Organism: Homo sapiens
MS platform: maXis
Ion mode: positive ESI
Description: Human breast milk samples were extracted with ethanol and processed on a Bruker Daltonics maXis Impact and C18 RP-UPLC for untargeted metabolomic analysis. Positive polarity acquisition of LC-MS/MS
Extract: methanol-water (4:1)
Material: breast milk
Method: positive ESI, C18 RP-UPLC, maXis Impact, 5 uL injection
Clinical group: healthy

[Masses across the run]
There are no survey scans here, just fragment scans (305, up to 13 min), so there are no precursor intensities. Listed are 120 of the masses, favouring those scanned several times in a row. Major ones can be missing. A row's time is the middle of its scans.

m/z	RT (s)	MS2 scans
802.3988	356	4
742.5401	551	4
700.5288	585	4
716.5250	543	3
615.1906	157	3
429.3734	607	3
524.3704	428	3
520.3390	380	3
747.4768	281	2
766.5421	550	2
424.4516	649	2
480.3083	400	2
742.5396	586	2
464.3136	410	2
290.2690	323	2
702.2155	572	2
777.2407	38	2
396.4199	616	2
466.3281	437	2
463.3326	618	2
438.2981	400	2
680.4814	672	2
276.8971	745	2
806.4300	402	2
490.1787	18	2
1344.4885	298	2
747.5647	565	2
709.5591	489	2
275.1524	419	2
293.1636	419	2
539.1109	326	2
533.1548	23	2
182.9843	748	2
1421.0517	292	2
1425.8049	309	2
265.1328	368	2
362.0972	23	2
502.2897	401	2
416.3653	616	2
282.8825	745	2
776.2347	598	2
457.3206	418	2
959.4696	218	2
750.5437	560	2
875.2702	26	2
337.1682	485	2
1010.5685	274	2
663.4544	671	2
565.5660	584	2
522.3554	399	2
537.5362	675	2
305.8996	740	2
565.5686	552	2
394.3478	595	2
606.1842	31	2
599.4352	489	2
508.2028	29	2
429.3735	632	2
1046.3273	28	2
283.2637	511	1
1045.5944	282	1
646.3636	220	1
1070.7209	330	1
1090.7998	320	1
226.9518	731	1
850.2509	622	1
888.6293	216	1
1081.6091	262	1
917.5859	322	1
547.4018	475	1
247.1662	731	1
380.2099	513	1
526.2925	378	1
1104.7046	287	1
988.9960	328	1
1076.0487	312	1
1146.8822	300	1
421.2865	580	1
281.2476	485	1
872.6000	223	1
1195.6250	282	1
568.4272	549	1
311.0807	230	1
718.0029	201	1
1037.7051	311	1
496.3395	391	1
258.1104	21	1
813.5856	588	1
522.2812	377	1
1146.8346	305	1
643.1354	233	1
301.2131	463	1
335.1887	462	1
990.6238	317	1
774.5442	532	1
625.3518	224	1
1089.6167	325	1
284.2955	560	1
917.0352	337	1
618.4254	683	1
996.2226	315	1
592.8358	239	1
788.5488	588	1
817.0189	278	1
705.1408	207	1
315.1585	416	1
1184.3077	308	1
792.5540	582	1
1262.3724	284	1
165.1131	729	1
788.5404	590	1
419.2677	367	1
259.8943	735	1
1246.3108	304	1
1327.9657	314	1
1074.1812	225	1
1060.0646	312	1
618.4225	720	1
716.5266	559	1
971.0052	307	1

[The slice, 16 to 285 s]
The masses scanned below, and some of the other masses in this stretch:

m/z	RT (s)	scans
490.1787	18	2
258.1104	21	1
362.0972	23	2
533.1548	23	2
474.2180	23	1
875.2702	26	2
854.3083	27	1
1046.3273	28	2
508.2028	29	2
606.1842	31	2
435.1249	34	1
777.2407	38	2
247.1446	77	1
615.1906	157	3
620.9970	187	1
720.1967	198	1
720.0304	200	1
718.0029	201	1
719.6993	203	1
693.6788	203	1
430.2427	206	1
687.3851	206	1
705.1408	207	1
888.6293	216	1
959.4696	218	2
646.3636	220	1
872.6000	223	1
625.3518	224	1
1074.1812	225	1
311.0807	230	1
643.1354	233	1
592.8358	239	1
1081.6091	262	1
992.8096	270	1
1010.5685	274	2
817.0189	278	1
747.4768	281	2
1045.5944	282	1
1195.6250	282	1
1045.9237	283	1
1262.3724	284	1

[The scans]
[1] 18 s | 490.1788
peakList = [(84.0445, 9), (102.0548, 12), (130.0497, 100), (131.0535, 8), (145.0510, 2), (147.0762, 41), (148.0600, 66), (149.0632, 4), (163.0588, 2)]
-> Likely magnesium adduct ion: MgC17H30N4O11+.

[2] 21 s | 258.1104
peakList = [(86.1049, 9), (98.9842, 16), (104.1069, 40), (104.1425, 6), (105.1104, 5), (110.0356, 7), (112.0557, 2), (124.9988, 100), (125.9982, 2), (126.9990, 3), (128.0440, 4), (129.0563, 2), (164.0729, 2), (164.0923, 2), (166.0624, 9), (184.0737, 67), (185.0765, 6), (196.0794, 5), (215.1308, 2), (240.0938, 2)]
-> Composition C8H21NO6P+; not identified further. This scan alone may not settle the call.
Peaks:
  184.0737: C5H15NO4P+ (loss of C3H6O2)
  166.0624: C5H13NO3P+ (loss of C3H8O3)
  124.9988: C2H6O4P+
  104.1069: C5H14NO+
  98.9842: H4O4P+

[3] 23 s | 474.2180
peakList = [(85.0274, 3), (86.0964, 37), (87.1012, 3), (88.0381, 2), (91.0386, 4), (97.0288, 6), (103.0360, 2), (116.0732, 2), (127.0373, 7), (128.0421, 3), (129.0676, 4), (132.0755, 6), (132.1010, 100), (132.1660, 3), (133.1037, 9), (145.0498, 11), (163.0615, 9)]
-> Low-mass fragments fit 97.0288 C5H5O2+, 86.0964 C5H12N+. Possible markers: 86.0964 (leucine or isoleucine immonium).

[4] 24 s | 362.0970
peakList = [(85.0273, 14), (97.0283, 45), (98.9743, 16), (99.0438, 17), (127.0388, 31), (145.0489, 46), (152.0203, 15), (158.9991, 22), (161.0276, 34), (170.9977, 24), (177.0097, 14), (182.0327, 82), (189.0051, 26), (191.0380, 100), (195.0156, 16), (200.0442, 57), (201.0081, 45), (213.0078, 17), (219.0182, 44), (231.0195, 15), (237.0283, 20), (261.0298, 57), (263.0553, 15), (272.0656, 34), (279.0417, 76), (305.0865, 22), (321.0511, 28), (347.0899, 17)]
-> Precursor loses C6H10O5 to 200.0442, C6H12O6 to 182.0327.

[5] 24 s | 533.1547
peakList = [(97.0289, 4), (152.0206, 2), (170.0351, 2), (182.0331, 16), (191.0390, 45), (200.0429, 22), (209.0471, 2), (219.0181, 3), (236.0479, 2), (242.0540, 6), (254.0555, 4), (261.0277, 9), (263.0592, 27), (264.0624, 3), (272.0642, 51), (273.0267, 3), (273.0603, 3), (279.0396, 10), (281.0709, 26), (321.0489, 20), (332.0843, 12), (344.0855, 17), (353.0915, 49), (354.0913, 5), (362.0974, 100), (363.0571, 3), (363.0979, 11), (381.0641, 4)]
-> Precursor loses C6H12O6 to 353.0915. Candidate ion formulas, none certain: C20H29N4O11S+ 0.15.

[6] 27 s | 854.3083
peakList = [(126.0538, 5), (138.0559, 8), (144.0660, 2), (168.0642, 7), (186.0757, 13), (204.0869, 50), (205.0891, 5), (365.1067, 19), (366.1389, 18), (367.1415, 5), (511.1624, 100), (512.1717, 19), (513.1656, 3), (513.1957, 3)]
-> Best ion formula, uncertain: C32H56NO25+. Likely class: Organooxygen compounds. This scan alone may not settle the call.
Peaks:
  512.1717: C20H32O15+•
  366.1389: C14H24NO10+
  365.1067: C14H21O11+
  204.0869: C8H14NO5+
  186.0757: C8H12NO4+
  138.0559: C7H8NO2+

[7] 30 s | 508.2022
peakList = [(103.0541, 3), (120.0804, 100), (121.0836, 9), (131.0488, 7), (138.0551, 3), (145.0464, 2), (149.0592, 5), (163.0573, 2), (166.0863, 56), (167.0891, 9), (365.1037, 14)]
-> Best ion formula, uncertain: C21H34NO13+. Another ion of the same compound would help confirm this.
Peaks:
  166.0863: C9H12NO2+
  149.0592: C9H9O2+
  131.0488: C9H7O+
  120.0804: C8H10N+

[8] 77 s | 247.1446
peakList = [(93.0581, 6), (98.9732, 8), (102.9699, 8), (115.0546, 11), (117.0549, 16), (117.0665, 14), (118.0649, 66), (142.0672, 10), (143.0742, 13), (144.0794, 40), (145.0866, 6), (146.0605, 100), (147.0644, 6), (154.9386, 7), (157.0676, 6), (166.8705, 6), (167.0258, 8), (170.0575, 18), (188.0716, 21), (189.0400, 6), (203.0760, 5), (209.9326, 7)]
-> Best ion formula, uncertain: C14H19N2O2+. This scan alone may not settle the call.
Peaks:
  146.0605: C9H8NO+
  118.0649: C8H8N+
  117.0665: C4H9N2O2+
  115.0546: C9H7+

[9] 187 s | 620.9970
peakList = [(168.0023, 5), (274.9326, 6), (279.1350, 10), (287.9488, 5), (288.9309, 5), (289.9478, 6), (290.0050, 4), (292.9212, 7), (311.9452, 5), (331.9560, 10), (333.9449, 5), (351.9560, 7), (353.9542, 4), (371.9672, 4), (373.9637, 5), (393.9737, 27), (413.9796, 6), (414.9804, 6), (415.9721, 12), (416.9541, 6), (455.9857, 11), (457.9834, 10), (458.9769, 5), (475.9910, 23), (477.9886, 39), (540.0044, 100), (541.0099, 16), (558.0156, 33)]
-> Reads as inorganic or metal-containing ion.

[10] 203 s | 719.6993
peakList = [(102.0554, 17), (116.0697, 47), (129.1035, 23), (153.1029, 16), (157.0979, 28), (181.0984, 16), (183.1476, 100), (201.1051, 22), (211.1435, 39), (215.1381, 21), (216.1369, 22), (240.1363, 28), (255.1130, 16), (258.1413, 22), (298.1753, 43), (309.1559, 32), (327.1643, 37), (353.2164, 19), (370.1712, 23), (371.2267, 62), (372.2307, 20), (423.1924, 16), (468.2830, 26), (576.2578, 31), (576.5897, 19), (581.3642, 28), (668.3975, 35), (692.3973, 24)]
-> Low-mass fragments fit 153.1029 C8H13N2O+, 102.0554 C4H8NO2+.

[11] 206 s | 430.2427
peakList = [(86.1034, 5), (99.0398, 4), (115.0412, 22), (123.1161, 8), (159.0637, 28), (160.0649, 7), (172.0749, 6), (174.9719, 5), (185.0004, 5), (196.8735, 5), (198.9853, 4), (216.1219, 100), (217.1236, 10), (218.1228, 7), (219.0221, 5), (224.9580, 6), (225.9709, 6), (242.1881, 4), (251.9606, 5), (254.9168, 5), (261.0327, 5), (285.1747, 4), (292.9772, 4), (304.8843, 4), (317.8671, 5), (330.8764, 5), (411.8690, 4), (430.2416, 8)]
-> Best ion formula, uncertain: C21H36NO8+.
Peaks:
  430.2416: C21H36NO8+ precursor
  216.1219: C10H18NO4+
  172.0749: C11H10NO+
  123.1161: C9H15+
  115.0412: C8H5N+•

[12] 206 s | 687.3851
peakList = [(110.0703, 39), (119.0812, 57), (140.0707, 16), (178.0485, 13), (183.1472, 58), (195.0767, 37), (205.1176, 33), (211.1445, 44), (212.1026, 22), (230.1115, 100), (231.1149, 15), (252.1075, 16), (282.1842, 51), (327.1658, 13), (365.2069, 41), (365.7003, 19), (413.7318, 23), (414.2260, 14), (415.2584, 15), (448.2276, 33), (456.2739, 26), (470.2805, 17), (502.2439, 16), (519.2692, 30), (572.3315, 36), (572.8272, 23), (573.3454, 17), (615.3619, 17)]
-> Low-mass fragments fit 140.0707 C7H10NO2+, 119.0812 C4H11N2O2+.

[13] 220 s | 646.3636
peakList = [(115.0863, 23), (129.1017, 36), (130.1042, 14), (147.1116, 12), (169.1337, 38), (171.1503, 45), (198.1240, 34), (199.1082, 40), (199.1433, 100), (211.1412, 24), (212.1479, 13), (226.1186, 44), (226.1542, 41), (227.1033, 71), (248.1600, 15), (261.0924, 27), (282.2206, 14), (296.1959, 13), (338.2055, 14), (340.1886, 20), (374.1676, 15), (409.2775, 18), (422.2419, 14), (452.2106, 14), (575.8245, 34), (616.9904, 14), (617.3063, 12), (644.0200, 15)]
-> Low-mass fragments fit 169.1337 C9H17N2O+, 115.0863 C5H11N2O+.

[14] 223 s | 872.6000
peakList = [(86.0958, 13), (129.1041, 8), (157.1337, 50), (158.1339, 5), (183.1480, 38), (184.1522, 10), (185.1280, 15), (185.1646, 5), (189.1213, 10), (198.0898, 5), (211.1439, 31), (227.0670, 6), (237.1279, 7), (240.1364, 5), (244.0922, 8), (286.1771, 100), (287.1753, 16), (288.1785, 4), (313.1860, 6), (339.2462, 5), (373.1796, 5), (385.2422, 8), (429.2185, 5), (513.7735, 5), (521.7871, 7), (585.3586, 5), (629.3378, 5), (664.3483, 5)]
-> Low-mass fragments fit 157.1337 C8H17N2O+, 86.0958 C5H12N+.

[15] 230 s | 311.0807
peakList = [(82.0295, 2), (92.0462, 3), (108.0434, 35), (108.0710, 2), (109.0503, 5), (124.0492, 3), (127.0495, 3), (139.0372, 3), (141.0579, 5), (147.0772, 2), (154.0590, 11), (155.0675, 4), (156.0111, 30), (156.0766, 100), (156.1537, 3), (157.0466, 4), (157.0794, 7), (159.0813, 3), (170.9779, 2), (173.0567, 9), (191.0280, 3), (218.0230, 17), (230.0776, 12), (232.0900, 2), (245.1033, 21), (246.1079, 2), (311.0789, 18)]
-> [M+H]+ of C12H14N4O4S, probably Sulfadimethoxine, COc1cc(NS(=O)(=O)c2ccc(N)cc2)nc(OC)n1. Likely class: Benzene and substituted derivatives.
Possible structures for C12H14N4O4S [M+H]+ (probability):
  Sulfadimethoxine, COc1cc(NS(=O)(=O)c2ccc(N)cc2)nc(OC)n1, p=0.77
  sulphamoprine, COc1cc(OC)nc(NS(=O)(=O)c2ccc(N)cc2)n1, p=0.09
  Sulfadoxine, COc1ncnc(NS(=O)(=O)c2ccc(N)cc2)c1OC, p=0.05
  other, p=0.09
Peaks:
  311.0789: C12H15N4O4S+ precursor
  245.1033: C12H13N4O2+ (loss of H2O2S)
  218.0230: C6H8N3O4S+ (piece *S(=O)(=O)Nc1cc(OC)nc(OC)n1)
  173.0567: C6H9N2O4+
  156.0766: C6H10N3O2+ (piece *Nc1cc(OC)nc(OC)n1)
  156.0111: C6H6NO2S+ (piece *S(=O)(=O)c1ccc(N)cc1)

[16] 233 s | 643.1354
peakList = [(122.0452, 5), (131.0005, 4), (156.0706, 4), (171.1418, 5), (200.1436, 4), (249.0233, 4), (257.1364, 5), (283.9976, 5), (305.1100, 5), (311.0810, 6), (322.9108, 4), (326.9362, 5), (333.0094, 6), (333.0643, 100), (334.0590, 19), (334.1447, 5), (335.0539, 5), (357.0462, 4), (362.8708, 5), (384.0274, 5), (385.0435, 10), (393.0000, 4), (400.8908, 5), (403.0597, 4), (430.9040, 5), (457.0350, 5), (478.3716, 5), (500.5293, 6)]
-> Comes out with scan 15, and the two masses fit one molecule, C12H14N4O4S, as [M+H]+ there and [2M+Na]+ here. That would make the ion C24H28N8NaO8S2+.
Peaks:
  200.1436: C14H18N+

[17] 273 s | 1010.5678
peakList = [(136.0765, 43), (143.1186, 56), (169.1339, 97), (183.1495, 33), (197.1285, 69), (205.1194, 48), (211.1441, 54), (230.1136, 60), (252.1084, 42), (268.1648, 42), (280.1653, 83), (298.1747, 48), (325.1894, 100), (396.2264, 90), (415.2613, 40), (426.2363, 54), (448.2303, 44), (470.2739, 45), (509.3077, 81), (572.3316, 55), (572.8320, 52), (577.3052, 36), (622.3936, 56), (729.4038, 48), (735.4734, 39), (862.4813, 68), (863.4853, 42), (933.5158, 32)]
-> Low-mass fragments fit 169.1339 C9H17N2O+, 143.1186 C7H15N2O+, 136.0765 C8H10NO+. Possible markers: 136.0765 (tyrosine immonium).

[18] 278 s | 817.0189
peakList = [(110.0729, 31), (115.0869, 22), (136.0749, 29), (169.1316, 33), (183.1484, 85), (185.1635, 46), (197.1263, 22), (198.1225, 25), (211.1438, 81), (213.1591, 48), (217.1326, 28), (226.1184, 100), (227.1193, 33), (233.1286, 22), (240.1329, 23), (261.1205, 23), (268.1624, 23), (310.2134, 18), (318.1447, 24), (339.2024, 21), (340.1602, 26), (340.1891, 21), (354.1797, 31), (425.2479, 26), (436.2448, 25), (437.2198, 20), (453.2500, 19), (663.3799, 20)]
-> Low-mass fragments fit 115.0869 C5H11N2O+.

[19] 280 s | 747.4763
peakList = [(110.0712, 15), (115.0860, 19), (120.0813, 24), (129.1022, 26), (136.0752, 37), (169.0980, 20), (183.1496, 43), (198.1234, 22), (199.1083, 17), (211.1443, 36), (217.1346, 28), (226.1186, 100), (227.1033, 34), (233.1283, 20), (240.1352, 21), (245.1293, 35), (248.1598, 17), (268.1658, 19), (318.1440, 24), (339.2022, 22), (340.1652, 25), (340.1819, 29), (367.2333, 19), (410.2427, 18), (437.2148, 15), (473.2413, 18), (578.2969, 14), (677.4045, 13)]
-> Low-mass fragments fit 120.0813 C8H10N+, 115.0860 C5H11N2O+, 110.0712 C5H8N3+. Possible markers: 120.0813 (phenylalanine immonium), 110.0712 (histidine immonium).

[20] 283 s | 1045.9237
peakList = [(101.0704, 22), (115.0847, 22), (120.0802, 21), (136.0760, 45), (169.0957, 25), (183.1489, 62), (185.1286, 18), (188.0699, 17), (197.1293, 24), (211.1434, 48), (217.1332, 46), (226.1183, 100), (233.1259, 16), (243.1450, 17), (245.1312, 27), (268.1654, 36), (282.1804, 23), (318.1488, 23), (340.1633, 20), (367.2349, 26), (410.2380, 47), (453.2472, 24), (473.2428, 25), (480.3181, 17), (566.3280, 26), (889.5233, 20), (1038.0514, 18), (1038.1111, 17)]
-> Low-mass fragments fit 136.0760 C8H10NO+, 120.0802 C8H10N+, 101.0704 C4H9N2O+. Possible markers: 136.0760 (tyrosine immonium), 120.0802 (phenylalanine immonium).

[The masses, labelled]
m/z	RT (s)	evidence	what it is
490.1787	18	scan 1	probably a magnesium adduct ion
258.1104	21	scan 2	probably C8H21NO6P+
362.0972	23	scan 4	unknown
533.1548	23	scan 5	unknown
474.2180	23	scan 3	unknown
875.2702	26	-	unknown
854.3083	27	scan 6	tentatively C32H56NO25+
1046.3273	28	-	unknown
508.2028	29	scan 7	tentatively C21H34NO13+
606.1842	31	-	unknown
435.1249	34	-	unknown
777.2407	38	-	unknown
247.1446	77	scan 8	tentatively C14H19N2O2+
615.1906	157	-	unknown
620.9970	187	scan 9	probably an inorganic or metal-containing ion
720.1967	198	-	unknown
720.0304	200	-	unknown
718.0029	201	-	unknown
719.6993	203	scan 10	unknown
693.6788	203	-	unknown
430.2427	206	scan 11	tentatively C21H36NO8+
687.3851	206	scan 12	unknown
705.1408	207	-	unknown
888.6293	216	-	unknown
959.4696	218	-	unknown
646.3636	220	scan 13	unknown
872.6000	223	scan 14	unknown
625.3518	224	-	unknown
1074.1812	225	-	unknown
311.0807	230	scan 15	likely Sulfadimethoxine, C12H14N4O4S [M+H]+, often an added standard
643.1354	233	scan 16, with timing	probably [2M+Na]+ of the molecule that gives 311.0807 (likely Sulfadimethoxine), often an added standard
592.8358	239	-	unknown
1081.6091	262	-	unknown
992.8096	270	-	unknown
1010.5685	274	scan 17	unknown
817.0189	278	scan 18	unknown
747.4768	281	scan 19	unknown
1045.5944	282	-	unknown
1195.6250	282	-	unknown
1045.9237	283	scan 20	unknown
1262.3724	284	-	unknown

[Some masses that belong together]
- At 230 s, 2 masses probably come from one molecule, likely Sulfadimethoxine (C12H14N4O4S), often an added standard: 311.0807 [M+H]+ and 643.1354 [2M+Na]+.